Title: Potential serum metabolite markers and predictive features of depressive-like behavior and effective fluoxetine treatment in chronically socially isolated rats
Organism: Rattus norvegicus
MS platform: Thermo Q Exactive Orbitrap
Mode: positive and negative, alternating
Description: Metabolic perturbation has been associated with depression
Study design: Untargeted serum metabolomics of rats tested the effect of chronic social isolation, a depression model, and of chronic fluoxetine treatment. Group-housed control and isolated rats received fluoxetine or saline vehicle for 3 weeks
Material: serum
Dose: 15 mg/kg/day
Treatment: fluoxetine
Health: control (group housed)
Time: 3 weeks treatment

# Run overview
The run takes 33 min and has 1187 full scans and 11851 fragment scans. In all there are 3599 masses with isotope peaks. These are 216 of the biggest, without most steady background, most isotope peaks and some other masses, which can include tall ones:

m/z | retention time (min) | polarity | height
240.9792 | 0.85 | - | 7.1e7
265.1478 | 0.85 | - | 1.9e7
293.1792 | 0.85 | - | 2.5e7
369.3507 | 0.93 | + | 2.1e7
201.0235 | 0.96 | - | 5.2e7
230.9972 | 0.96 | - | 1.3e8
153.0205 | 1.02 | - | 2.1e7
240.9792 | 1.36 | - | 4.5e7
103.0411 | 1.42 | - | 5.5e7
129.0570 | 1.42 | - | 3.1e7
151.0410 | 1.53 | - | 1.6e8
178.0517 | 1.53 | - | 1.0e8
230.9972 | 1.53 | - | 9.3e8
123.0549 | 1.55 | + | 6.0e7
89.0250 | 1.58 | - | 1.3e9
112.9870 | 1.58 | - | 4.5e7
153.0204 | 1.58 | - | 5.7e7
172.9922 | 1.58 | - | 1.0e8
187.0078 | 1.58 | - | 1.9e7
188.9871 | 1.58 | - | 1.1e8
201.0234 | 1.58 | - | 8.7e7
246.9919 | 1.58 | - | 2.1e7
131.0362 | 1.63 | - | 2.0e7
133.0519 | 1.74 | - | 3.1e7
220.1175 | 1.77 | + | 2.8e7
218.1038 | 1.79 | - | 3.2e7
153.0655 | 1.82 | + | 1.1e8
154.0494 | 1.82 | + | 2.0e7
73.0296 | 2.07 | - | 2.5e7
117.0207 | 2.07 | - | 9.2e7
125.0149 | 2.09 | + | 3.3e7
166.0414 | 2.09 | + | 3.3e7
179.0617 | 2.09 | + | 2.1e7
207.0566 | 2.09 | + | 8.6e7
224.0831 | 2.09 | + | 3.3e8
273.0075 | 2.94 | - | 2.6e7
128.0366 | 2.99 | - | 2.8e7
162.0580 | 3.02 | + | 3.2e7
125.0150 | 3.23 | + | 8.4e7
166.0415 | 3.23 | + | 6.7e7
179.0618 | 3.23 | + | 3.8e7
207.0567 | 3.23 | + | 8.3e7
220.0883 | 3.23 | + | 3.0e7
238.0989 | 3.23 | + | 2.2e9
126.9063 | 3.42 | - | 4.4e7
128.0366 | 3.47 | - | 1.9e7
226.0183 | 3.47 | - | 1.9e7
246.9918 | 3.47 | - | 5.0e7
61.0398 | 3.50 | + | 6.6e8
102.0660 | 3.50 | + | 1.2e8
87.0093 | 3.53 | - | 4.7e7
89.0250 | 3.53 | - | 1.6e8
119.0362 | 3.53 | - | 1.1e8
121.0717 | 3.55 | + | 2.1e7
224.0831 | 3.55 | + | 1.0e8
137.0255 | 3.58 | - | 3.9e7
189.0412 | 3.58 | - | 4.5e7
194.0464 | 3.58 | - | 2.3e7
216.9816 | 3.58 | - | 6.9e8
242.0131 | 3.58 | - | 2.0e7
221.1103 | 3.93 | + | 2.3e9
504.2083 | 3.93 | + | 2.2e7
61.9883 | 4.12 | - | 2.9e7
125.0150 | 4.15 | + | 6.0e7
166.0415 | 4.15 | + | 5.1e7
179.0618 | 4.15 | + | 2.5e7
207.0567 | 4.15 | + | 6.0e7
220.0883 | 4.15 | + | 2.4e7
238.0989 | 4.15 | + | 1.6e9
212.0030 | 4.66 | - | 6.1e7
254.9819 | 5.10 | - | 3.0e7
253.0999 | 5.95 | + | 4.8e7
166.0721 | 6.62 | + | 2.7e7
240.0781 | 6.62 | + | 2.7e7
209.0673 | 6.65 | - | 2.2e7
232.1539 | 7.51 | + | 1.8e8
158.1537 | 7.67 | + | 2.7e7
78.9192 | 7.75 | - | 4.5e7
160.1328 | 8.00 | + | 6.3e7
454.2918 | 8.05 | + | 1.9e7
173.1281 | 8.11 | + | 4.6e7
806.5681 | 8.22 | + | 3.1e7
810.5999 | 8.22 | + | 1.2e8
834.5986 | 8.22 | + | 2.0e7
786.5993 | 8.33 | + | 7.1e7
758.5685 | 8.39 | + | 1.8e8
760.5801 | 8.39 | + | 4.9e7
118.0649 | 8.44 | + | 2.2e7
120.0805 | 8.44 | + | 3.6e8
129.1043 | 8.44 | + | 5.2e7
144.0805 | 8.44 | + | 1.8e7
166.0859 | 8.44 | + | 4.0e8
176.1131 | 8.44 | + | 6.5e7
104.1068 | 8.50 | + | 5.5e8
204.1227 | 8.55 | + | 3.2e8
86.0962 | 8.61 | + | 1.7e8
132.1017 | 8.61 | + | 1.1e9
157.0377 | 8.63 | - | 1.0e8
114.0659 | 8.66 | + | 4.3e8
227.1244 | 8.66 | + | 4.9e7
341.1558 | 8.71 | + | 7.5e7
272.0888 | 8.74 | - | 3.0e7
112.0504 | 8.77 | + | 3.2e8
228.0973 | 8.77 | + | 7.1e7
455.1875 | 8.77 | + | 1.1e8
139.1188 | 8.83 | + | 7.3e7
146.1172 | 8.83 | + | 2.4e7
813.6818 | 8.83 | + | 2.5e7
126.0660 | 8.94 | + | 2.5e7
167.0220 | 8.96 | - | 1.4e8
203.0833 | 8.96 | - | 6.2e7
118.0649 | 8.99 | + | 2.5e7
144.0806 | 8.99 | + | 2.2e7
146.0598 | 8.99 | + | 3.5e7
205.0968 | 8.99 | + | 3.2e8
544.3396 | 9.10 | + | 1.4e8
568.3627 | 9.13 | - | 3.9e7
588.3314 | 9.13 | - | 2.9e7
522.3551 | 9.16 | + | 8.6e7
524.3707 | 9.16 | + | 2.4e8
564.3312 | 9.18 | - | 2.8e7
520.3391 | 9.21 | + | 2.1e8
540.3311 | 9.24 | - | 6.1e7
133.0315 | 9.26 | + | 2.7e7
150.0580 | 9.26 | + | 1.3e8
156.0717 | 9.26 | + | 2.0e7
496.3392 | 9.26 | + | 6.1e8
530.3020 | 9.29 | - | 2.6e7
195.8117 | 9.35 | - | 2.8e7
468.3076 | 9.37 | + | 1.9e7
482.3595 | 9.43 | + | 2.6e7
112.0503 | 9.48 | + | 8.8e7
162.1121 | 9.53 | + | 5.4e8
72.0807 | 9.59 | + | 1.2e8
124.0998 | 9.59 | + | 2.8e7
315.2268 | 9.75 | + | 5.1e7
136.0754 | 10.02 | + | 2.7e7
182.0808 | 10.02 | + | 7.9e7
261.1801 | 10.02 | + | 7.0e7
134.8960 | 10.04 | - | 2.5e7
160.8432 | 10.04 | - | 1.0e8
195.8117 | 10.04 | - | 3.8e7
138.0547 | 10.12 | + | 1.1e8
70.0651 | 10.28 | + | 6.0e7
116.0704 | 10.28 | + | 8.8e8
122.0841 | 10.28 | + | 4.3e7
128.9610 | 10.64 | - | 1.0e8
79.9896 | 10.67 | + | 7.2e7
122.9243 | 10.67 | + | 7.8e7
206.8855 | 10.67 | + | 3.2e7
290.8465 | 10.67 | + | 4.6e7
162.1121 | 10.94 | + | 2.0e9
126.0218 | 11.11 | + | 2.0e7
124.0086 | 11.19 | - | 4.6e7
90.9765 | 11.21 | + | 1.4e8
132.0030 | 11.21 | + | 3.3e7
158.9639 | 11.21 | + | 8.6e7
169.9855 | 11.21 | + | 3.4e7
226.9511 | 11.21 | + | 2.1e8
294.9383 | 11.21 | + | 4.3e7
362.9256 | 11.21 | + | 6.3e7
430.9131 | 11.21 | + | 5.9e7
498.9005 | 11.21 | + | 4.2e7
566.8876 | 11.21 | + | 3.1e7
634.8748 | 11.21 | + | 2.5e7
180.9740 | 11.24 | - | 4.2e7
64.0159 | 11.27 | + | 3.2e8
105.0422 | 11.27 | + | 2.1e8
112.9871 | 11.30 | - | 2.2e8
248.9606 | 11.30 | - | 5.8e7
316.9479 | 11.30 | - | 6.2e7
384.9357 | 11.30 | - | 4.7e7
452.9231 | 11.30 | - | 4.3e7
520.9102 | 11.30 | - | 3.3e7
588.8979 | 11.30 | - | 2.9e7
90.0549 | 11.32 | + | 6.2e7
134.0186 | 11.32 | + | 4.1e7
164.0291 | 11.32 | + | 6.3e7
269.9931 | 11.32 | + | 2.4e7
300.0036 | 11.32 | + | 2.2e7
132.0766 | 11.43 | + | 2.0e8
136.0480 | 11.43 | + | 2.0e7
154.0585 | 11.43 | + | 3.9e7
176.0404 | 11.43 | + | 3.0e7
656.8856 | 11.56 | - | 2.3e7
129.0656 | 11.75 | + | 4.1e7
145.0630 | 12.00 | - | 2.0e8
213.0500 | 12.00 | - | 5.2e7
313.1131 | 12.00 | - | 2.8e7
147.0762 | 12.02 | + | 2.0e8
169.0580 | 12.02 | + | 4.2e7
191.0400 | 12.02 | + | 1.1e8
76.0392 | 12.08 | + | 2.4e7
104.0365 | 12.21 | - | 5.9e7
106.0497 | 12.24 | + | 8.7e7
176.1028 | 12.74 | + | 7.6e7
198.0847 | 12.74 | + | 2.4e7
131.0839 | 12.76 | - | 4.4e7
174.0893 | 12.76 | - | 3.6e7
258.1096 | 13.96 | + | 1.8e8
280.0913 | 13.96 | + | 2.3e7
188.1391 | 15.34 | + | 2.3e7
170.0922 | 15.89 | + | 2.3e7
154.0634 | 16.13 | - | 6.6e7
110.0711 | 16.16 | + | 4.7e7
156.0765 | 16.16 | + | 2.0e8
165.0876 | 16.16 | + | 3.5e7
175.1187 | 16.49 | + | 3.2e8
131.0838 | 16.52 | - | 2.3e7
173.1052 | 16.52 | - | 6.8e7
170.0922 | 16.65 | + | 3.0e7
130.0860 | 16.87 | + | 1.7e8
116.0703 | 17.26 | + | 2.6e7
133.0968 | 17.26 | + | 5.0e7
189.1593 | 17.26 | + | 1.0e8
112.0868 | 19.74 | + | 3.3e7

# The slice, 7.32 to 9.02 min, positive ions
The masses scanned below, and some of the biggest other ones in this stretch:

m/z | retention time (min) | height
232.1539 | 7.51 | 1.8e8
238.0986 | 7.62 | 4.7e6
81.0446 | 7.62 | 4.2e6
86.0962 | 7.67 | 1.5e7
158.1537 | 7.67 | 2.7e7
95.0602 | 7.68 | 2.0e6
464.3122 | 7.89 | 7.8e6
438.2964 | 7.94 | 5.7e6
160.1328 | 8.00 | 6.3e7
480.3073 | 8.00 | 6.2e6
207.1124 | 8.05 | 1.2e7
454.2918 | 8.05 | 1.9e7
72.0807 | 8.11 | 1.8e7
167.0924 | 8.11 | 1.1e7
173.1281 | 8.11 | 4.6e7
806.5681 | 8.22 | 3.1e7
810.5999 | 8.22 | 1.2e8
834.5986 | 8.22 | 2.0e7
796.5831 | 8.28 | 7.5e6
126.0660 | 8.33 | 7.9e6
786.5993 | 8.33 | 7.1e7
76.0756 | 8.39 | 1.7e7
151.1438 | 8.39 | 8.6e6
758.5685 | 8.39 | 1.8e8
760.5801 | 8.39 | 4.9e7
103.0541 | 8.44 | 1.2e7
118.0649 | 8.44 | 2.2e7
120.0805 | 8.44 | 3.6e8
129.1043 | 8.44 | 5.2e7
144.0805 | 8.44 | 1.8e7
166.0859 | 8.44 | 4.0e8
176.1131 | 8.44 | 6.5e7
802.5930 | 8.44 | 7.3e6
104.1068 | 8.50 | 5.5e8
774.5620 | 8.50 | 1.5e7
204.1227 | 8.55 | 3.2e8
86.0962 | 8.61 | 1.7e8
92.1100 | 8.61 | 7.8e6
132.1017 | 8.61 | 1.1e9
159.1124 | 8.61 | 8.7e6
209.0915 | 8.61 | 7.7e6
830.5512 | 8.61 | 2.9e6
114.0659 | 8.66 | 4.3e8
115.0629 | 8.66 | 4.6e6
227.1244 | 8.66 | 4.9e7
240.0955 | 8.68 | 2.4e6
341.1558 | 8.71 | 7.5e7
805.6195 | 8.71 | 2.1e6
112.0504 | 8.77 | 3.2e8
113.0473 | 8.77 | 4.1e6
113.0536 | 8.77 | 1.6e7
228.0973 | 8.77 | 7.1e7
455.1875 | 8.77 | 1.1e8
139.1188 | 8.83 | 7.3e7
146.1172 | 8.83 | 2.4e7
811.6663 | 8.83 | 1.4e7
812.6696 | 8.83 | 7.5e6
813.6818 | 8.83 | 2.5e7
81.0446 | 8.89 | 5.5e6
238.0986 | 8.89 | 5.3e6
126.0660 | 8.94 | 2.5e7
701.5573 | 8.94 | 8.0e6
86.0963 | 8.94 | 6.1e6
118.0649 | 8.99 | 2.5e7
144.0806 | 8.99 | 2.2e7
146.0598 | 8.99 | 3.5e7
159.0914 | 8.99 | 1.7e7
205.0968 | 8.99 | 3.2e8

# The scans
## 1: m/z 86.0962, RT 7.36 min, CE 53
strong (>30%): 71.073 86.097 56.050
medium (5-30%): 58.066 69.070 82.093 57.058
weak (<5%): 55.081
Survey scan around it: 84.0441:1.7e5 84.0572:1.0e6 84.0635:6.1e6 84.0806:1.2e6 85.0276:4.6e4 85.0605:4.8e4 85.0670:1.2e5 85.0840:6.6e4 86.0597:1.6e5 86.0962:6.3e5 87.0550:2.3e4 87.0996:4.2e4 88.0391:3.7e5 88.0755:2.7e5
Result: Ion formula C5H12N+; adduct and structure open. (p = 1.00). Class: Organonitrogen compounds. Possibly formed in the source.
Peak formulas, by exact mass: m/z 56.050 C3H6N+ (C2H6 lost) | m/z 58.066 C3H8N+ (C2H4 lost) | m/z 69.070 C5H9+ (NH3 lost) | m/z 86.097 C5H12N+ precursor

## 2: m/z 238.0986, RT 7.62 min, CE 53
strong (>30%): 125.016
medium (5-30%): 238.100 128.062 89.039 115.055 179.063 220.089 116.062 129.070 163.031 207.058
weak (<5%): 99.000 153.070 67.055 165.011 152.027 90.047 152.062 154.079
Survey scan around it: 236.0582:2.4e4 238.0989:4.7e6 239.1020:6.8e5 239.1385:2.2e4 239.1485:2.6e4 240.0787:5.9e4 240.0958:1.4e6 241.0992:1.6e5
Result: Putatively Ketamine (C13H16ClNO, [M+H]+): CNC1(c2ccccc2Cl)CCCCC1=O.
Peak formulas, by exact mass: m/z 67.055 C5H7+ (C8H10ClNO lost) | m/z 89.039 C7H5+ (C6H12ClNO lost) | m/z 99.000 C5H4Cl+ (C8H13NO lost) | m/z 115.055 C9H7+ (C4H10ClNO lost) | m/z 125.016 C7H6Cl+ chlorobenzyl | m/z 128.062 C10H8+• | m/z 129.070 C10H9+ (C3H8ClNO lost) | m/z 152.027 C8H7ClN+ (C5H10O lost) | m/z 163.031 C10H8Cl+ (C3H9NO lost) | m/z 165.011 C9H6ClO+ (C4H11N lost) | m/z 238.100 C13H17ClNO+ precursor

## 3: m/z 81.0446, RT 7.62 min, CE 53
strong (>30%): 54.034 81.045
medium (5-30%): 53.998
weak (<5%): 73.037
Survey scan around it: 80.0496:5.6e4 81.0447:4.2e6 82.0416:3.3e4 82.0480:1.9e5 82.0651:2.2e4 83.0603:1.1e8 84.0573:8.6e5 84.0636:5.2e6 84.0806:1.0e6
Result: Ion formula C4H5N2+; adduct and structure open. (p = 0.99).
Ranked candidates for C4H4N2 [M+H]+: 0.16 Pyrimidine, c1cncnc1 | 0.09 Pyrazine, c1cnccn1 | 0.03 Pyridazine, c1ccnnc1 | 0.72 something else
Peak formulas, by exact mass: m/z 54.034 C3H4N+ (HCN lost) | m/z 81.045 C4H5N2+ precursor

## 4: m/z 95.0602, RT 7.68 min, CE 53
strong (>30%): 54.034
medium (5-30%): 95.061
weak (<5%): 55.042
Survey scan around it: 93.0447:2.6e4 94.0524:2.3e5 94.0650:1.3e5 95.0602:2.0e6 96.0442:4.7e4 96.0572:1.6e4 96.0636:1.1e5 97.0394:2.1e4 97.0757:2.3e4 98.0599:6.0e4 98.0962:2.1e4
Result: Ion formula C5H7N2+; adduct and structure open. (p = 0.97).
Peak formulas, by exact mass: m/z 54.034 C3H4N+ (C2H3N lost) | m/z 95.061 C5H7N2+ precursor

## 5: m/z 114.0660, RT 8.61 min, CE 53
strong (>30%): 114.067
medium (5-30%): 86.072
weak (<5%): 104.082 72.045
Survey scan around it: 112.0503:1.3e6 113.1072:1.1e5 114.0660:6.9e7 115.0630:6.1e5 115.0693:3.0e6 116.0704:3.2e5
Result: Likely Creatinine, CN1CC(=O)NC1=N (C4H7N3O, [M+H]+). (p = 0.71).
Ranked candidates: 0.71 Creatinine, CN1CC(=O)NC1=N as [M+H]+ | 0.05 Creatine, CN(CC(=O)O)C(=N)N as [M+H-H2O]+ | 0.24 something else
Peak formulas, by exact mass: m/z 72.045 C3H6NO+ (CH2N2 lost) | m/z 86.072 C3H8N3+ (CO lost) | m/z 114.067 C4H8N3O+ precursor

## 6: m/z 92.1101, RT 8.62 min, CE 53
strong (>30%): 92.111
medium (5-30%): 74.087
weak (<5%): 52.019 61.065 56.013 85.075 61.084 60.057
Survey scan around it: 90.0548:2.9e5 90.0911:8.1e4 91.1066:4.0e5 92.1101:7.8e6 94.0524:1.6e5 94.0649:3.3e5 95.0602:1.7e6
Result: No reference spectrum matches. Formula: undetermined.

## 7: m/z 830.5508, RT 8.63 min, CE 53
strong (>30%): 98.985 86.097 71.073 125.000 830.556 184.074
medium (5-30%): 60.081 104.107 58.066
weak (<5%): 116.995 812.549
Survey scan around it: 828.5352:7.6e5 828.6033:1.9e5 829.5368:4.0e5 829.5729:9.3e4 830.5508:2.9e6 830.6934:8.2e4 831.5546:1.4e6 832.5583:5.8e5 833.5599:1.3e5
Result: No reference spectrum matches. Formula: undetermined.

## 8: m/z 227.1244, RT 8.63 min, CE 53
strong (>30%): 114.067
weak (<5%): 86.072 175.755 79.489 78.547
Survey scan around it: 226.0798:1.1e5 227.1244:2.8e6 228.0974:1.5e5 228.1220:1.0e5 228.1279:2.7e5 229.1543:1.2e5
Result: Comes out with scan 5, and the two masses fit one molecule, C4H7N3O, as [M+H]+ there and [2M+H]+ here. That would make the ion C8H15N6O2+.
Peak formulas, by exact mass: m/z 114.067 C4H8N3O+ (C4H7N3O lost)

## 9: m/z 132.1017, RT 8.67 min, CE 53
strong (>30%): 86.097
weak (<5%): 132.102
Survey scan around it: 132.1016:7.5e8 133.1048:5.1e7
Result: Likely formula C6H13NO2 ([M+H]+, ion C6H14NO2+). (p = 0.77).
Ranked candidates for C6H13NO2 [M+H]+: 0.27 Isoleucine, CCC(C)C(N)C(=O)O | 0.06 Leucine, CC(C)CC(N)C(=O)O | 0.67 something else
Peak formulas, by exact mass: m/z 86.097 C5H12N+ (CH2O2 lost) | m/z 132.102 C6H14NO2+ precursor

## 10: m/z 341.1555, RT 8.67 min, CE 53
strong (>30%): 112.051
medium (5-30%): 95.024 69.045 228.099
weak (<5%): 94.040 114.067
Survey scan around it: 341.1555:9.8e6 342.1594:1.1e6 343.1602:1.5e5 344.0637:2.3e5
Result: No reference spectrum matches. Formula: undetermined.

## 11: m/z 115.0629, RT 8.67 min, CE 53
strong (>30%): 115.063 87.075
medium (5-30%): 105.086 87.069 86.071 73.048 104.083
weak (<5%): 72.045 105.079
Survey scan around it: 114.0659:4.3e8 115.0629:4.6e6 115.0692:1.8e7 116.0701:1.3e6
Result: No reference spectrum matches. Formula: undetermined. The spectrum may be mixed.

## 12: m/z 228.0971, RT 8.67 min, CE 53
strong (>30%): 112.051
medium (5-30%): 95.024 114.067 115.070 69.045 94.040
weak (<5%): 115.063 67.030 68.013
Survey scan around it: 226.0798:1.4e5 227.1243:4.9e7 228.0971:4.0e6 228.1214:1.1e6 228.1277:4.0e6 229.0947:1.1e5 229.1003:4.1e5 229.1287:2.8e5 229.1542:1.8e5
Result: [M+H]+ of Deoxycytidine (C9H13N3O4); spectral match. OC1CC(n2ccc(=N)nc2O)OC1CO. Compound class: Pyrimidine nucleosides.
Peak formulas, by exact mass: m/z 67.030 C3H3N2+ (C6H11NO4 lost) | m/z 68.013 C3H2NO+ (C6H12N2O3 lost) | m/z 69.045 C3H5N2+ (C6H9NO4 lost) | m/z 94.040 C4H4N3+ (C5H10O4 lost) | m/z 95.024 C4H3N2O+ (C5H11NO3 lost) | m/z 112.051 C4H6N3O+ (*n1ccc(=N)nc1O)

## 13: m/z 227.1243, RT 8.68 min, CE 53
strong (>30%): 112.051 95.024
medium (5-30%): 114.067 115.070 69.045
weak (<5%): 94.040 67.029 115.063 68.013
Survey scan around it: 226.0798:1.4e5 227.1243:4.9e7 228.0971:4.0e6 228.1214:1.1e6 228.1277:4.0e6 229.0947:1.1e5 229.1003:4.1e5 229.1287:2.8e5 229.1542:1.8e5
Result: Appears at about the same time as scan 5, and the two masses fit one molecule, C4H7N3O, as [M+H]+ there and [2M+H]+ here. The ion is then C8H15N6O2+.
Peak formulas, by exact mass: m/z 69.045 C3H5N2+ (C5H10N4O2 lost) | m/z 94.040 C4H4N3+ (C4H11N3O2 lost) | m/z 95.024 C4H3N2O+ (C4H12N4O lost) | m/z 112.051 C4H6N3O+ (C4H9N3O lost) | m/z 114.067 C4H8N3O+ (C4H7N3O lost)

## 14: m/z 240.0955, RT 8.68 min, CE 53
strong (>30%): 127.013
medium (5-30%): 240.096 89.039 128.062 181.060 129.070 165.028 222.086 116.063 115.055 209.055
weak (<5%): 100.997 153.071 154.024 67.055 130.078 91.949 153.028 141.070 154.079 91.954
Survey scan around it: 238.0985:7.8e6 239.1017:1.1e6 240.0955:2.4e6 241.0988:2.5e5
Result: Ion formula C13H17ClNO+; adduct and structure open. What was isolated is the M+2 isotope of that ion.

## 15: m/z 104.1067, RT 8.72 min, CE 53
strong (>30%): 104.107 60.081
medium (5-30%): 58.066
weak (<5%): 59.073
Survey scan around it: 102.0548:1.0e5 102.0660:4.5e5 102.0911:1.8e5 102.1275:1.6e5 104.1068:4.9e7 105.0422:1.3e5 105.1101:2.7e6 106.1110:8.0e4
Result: Tentatively Choline, C[N+](C)(C)CCO or a related isomer (C5H14NO, [M]+). (p = 0.62). Class: Organonitrogen compounds.
Ranked candidates for C5H14NO [M]+: 0.47 Choline, C[N+](C)(C)CCO | 0.53 something else
Peak formulas, by exact mass: m/z 58.066 C3H8N+ (C2H6O lost) | m/z 60.081 C3H10N+ (C2H4O lost) | m/z 104.107 C5H14NO+ precursor

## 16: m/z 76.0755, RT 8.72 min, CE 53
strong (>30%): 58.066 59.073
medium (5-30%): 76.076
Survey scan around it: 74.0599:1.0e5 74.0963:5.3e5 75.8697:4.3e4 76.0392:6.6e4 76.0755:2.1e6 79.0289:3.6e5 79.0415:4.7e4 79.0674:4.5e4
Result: Likely Trimethylamine N-oxide, C[N+](C)(C)[O-] (C3H9NO, [M+H]+). (p = 0.90). Class: Organonitrogen compounds.
Ranked candidates for C3H9NO [M+H]+: 0.90 Trimethylamine N-oxide, C[N+](C)(C)[O-] | 0.10 something else
Peak formulas, by exact mass: m/z 58.066 C3H8N+ (H2O lost) | m/z 76.076 C3H10NO+ precursor

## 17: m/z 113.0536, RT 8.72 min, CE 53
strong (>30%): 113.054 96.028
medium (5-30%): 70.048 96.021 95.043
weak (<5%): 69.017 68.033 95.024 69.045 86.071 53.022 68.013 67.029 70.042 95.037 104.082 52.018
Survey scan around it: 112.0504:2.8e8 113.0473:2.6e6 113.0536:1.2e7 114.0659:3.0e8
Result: Ion formula C4H6N3O+; adduct and structure open. What was isolated is the M+1 isotope of that ion.

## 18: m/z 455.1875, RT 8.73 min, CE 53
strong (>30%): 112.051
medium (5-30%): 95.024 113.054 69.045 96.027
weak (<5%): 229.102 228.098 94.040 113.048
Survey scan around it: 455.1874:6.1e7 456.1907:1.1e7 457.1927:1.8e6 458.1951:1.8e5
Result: Appears at about the same time as scan 12, and the two masses fit one molecule, C9H13N3O4, as [M+H]+ there and [2M+H]+ here. The ion is then C18H27N6O8+.
Peak formulas, by exact mass: m/z 69.045 C3H5N2+ | m/z 94.040 C4H4N3+ | m/z 95.024 C4H3N2O+ | m/z 112.051 C4H6N3O+ | m/z 228.098 C9H14N3O4+

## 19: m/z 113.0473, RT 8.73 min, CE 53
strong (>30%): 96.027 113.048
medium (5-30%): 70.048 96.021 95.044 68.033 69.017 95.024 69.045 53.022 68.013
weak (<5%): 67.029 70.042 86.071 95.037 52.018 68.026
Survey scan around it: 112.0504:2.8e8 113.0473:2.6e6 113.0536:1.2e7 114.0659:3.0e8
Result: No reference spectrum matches. Formula: undetermined. The spectrum may be mixed.

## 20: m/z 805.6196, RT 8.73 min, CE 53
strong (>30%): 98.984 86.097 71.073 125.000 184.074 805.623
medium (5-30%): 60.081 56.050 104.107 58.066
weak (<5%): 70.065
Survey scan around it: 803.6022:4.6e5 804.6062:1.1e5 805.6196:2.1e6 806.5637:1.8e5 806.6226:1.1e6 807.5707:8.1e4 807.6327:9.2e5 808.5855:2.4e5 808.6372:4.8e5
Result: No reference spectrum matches. Formula: undetermined.

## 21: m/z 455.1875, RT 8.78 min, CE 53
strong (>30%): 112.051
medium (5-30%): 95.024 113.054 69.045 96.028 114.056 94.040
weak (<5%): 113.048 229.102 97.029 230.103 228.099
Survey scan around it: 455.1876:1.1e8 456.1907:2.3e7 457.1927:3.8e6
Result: Comes out with scan 12, and the two masses fit one molecule, C9H13N3O4, as [M+H]+ there and [2M+H]+ here. That would make the ion C18H27N6O8+.
Peak formulas, by exact mass: m/z 69.045 C3H5N2+ | m/z 94.040 C4H4N3+ | m/z 95.024 C4H3N2O+ | m/z 112.051 C4H6N3O+

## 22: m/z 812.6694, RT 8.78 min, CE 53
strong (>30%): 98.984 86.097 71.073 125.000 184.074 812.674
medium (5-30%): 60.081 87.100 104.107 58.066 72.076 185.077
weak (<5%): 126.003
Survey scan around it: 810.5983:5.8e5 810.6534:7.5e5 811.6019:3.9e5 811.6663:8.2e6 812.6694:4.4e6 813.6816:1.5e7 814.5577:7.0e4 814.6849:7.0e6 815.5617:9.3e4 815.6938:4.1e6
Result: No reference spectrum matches. Formula: undetermined.

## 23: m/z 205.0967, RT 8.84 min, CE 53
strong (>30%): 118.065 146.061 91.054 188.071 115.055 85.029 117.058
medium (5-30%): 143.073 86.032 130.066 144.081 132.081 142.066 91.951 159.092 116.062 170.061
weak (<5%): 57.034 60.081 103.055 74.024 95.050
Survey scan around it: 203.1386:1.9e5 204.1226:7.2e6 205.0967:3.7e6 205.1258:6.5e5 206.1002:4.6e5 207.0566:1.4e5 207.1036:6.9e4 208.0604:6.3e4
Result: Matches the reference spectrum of Tryptophan. Formula C11H12N2O2, ion [M+H]+, structure NC(Cc1c[nH]c2ccccc12)C(=O)O. (Indoles and derivatives).
Peak formulas, by exact mass: m/z 91.054 C7H7+ (C4H6N2O2 lost) | m/z 115.055 C9H7+ (C2H6N2O2 lost) | m/z 117.058 C8H7N+• | m/z 118.065 C8H8N+ (*c1c[nH]c2ccccc12) | m/z 130.066 C9H8N+ indolylmethyl (quinolinium) | m/z 132.081 C9H10N+ (*Cc1c[nH]c2ccccc12) | m/z 142.066 C10H8N+ (CH5NO2 lost) | m/z 143.073 C10H9N+• | m/z 144.081 C10H10N+ (CH3NO2 lost) | m/z 146.061 C9H8NO+ (C2H5NO lost) | m/z 159.092 C10H11N2+ tryptophan immonium | m/z 170.061 C11H8NO+ (H2O + NH3 lost) | m/z 188.071 C11H10NO2+ (NH3 lost)

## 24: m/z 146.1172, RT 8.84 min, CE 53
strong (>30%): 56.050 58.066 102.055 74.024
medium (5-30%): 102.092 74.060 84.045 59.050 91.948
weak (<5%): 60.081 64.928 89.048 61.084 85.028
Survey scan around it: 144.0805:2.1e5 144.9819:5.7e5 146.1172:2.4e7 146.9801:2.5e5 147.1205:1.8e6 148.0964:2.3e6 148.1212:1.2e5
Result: Ion formula C7H16NO2+; adduct and structure open. (p = 0.97).
Peak formulas, by exact mass: m/z 56.050 C3H6N+ (C4H10O2 lost) | m/z 58.066 C3H8N+ (C4H8O2 lost) | m/z 59.050 C3H7O+ (C4H9NO lost) | m/z 74.024 C2H4NO2+ (C5H12 lost) | m/z 74.060 C3H8NO+ (C4H8O lost) | m/z 84.045 C4H6NO+ | m/z 102.055 C4H8NO2+ (C3H8 lost) | m/z 102.092 C5H12NO+ (C2H4O lost)

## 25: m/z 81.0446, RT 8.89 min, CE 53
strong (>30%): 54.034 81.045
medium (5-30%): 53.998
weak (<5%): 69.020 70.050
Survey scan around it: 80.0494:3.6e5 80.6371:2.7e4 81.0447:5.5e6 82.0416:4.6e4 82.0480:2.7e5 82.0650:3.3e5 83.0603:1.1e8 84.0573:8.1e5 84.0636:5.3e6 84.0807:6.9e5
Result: Ion formula C4H5N2+; adduct and structure open. Possibly formed in the source. (p = 0.99).
Peak formulas, by exact mass: m/z 54.034 C3H4N+ (HCN lost) | m/z 81.045 C4H5N2+ precursor

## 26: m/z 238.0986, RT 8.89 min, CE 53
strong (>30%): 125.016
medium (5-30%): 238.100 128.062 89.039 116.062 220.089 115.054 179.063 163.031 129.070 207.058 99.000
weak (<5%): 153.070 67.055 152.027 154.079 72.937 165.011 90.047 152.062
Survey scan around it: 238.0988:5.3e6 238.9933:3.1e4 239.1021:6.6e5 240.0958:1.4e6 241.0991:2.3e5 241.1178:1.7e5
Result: Putatively Ketamine (C13H16ClNO, [M+H]+): CNC1(c2ccccc2Cl)CCCCC1=O. (Benzenoids > Benzene and substituted derivatives).
Peak formulas, by exact mass: m/z 67.055 C5H7+ (C8H10ClNO lost) | m/z 89.039 C7H5+ (C6H12ClNO lost) | m/z 99.000 C5H4Cl+ (C8H13NO lost) | m/z 115.054 C9H7+ (C4H10ClNO lost) | m/z 125.016 C7H6Cl+ chlorobenzyl | m/z 128.062 C10H8+• | m/z 129.070 C10H9+ (C3H8ClNO lost) | m/z 152.027 C8H7ClN+ (C5H10O lost) | m/z 163.031 C10H8Cl+ (C3H9NO lost) | m/z 165.011 C9H6ClO+ (C4H11N lost) | m/z 238.100 C13H17ClNO+ precursor

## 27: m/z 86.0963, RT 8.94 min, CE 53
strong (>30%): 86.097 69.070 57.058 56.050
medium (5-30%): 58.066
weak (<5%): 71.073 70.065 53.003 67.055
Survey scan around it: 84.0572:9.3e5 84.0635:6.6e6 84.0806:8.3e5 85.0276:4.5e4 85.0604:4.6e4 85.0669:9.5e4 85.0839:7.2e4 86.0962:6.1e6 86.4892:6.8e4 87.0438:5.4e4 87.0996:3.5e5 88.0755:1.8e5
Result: Ion formula C5H12N+; adduct and structure open. (p = 1.00).
Peak formulas, by exact mass: m/z 56.050 C3H6N+ (C2H6 lost) | m/z 58.066 C3H8N+ (C2H4 lost) | m/z 69.070 C5H9+ (NH3 lost) | m/z 70.065 C4H8N+ (CH4 lost) | m/z 86.097 C5H12N+ precursor

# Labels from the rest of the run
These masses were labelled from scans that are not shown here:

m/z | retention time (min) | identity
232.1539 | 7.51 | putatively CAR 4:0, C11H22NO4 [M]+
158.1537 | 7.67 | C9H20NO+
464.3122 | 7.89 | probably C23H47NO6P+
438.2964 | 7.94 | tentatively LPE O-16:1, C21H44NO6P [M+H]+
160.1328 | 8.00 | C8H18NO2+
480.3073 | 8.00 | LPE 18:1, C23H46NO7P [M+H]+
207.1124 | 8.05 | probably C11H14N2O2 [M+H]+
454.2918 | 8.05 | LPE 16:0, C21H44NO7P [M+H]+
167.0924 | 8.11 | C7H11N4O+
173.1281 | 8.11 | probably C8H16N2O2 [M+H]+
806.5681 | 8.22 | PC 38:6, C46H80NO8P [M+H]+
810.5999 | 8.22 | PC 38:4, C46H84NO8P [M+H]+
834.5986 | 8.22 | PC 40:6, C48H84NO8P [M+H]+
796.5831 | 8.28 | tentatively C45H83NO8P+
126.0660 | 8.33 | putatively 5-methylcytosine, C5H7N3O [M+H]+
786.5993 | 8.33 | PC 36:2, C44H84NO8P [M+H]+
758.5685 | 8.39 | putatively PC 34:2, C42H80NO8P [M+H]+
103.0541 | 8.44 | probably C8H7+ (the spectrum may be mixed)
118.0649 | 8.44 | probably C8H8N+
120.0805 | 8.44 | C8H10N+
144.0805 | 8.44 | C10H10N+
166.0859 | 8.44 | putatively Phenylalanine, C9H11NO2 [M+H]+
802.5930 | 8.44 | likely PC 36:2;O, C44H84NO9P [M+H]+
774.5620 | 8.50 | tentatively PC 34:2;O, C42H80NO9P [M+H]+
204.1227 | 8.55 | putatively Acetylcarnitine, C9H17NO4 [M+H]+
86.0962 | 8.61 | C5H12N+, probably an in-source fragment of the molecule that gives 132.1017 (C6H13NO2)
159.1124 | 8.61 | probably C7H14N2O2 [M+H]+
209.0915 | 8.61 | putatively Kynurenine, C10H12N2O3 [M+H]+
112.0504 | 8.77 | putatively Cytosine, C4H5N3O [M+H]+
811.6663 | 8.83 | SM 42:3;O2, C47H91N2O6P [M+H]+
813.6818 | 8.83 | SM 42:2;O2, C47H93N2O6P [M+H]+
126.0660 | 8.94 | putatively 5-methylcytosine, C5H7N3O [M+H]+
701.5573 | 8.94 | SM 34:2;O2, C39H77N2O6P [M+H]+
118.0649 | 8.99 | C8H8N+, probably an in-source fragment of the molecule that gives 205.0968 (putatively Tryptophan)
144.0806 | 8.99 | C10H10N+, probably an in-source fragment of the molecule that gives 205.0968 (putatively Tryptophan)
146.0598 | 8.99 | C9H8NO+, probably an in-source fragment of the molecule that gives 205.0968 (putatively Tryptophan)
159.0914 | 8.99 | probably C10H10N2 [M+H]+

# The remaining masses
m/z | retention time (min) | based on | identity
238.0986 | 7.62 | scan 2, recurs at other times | putatively Ketamine, C13H16ClNO [M+H]+ (perhaps background, or a peak's tail)
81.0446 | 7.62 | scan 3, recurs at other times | C4H5N2+ (perhaps background, or a peak's tail)
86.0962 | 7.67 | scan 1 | C5H12N+
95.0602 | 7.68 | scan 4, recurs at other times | C5H7N2+ (perhaps background, or a peak's tail)
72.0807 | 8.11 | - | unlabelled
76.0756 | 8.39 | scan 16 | likely Trimethylamine N-oxide, C3H9NO [M+H]+
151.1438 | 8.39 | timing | probably [2M+H]+ of the molecule that gives 76.0756 (likely Trimethylamine N-oxide)
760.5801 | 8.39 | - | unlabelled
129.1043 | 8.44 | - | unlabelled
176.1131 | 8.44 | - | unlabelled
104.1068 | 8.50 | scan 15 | tentatively Choline or an isomer, C5H14NO [M]+
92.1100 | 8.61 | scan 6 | unlabelled
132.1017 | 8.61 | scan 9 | probably C6H13NO2 [M+H]+
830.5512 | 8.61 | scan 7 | unlabelled
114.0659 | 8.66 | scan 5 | likely Creatinine, C4H7N3O [M+H]+
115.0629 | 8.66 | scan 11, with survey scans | probably an isotope peak of 114.0659
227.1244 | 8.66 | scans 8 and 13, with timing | probably [2M+H]+ of the molecule that gives 114.0659 (likely Creatinine)
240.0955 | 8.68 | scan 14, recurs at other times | perhaps an isotope peak of C13H17ClNO+ (perhaps background, or a peak's tail)
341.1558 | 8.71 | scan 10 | unlabelled
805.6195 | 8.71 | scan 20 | unlabelled
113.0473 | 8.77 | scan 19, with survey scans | probably an isotope peak of 112.0504
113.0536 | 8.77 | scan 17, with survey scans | probably an isotope peak of 112.0504
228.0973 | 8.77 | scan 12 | putatively Deoxycytidine, C9H13N3O4 [M+H]+
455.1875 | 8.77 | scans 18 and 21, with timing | probably [2M+H]+ of the molecule that gives 228.0973 (putatively Deoxycytidine)
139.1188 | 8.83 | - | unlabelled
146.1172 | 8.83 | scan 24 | C7H16NO2+
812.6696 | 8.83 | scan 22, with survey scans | probably an isotope peak of 811.6663
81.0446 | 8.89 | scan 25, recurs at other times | C4H5N2+ (perhaps background, or a peak's tail)
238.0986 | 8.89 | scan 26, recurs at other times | putatively Ketamine, C13H16ClNO [M+H]+ (perhaps background, or a peak's tail)
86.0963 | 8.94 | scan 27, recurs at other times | C5H12N+ (perhaps background, or a peak's tail)
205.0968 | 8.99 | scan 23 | putatively Tryptophan, C11H12N2O2 [M+H]+

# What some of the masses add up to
- At 8.39 min, 2 masses probably come from one molecule, likely Trimethylamine N-oxide (C3H9NO): 76.0756 [M+H]+ and 151.1438 [2M+H]+.
- At 8.61 min, 2 masses probably come from one molecule, C6H13NO2: 132.1017 [M+H]+ and 86.0962 fragment.
- At 8.66 min, 2 masses probably come from one molecule, likely Creatinine (C4H7N3O): 114.0659 [M+H]+ and 227.1244 [2M+H]+.
- At 8.77 min, 2 masses probably come from one molecule, putatively Deoxycytidine (C9H13N3O4): 228.0973 [M+H]+ and 455.1875 [2M+H]+.
- At 8.99 min, 4 masses probably come from one molecule, putatively Tryptophan (C11H12N2O2): 205.0968 [M+H]+, 118.0649 fragment, 144.0806 fragment and 146.0598 fragment.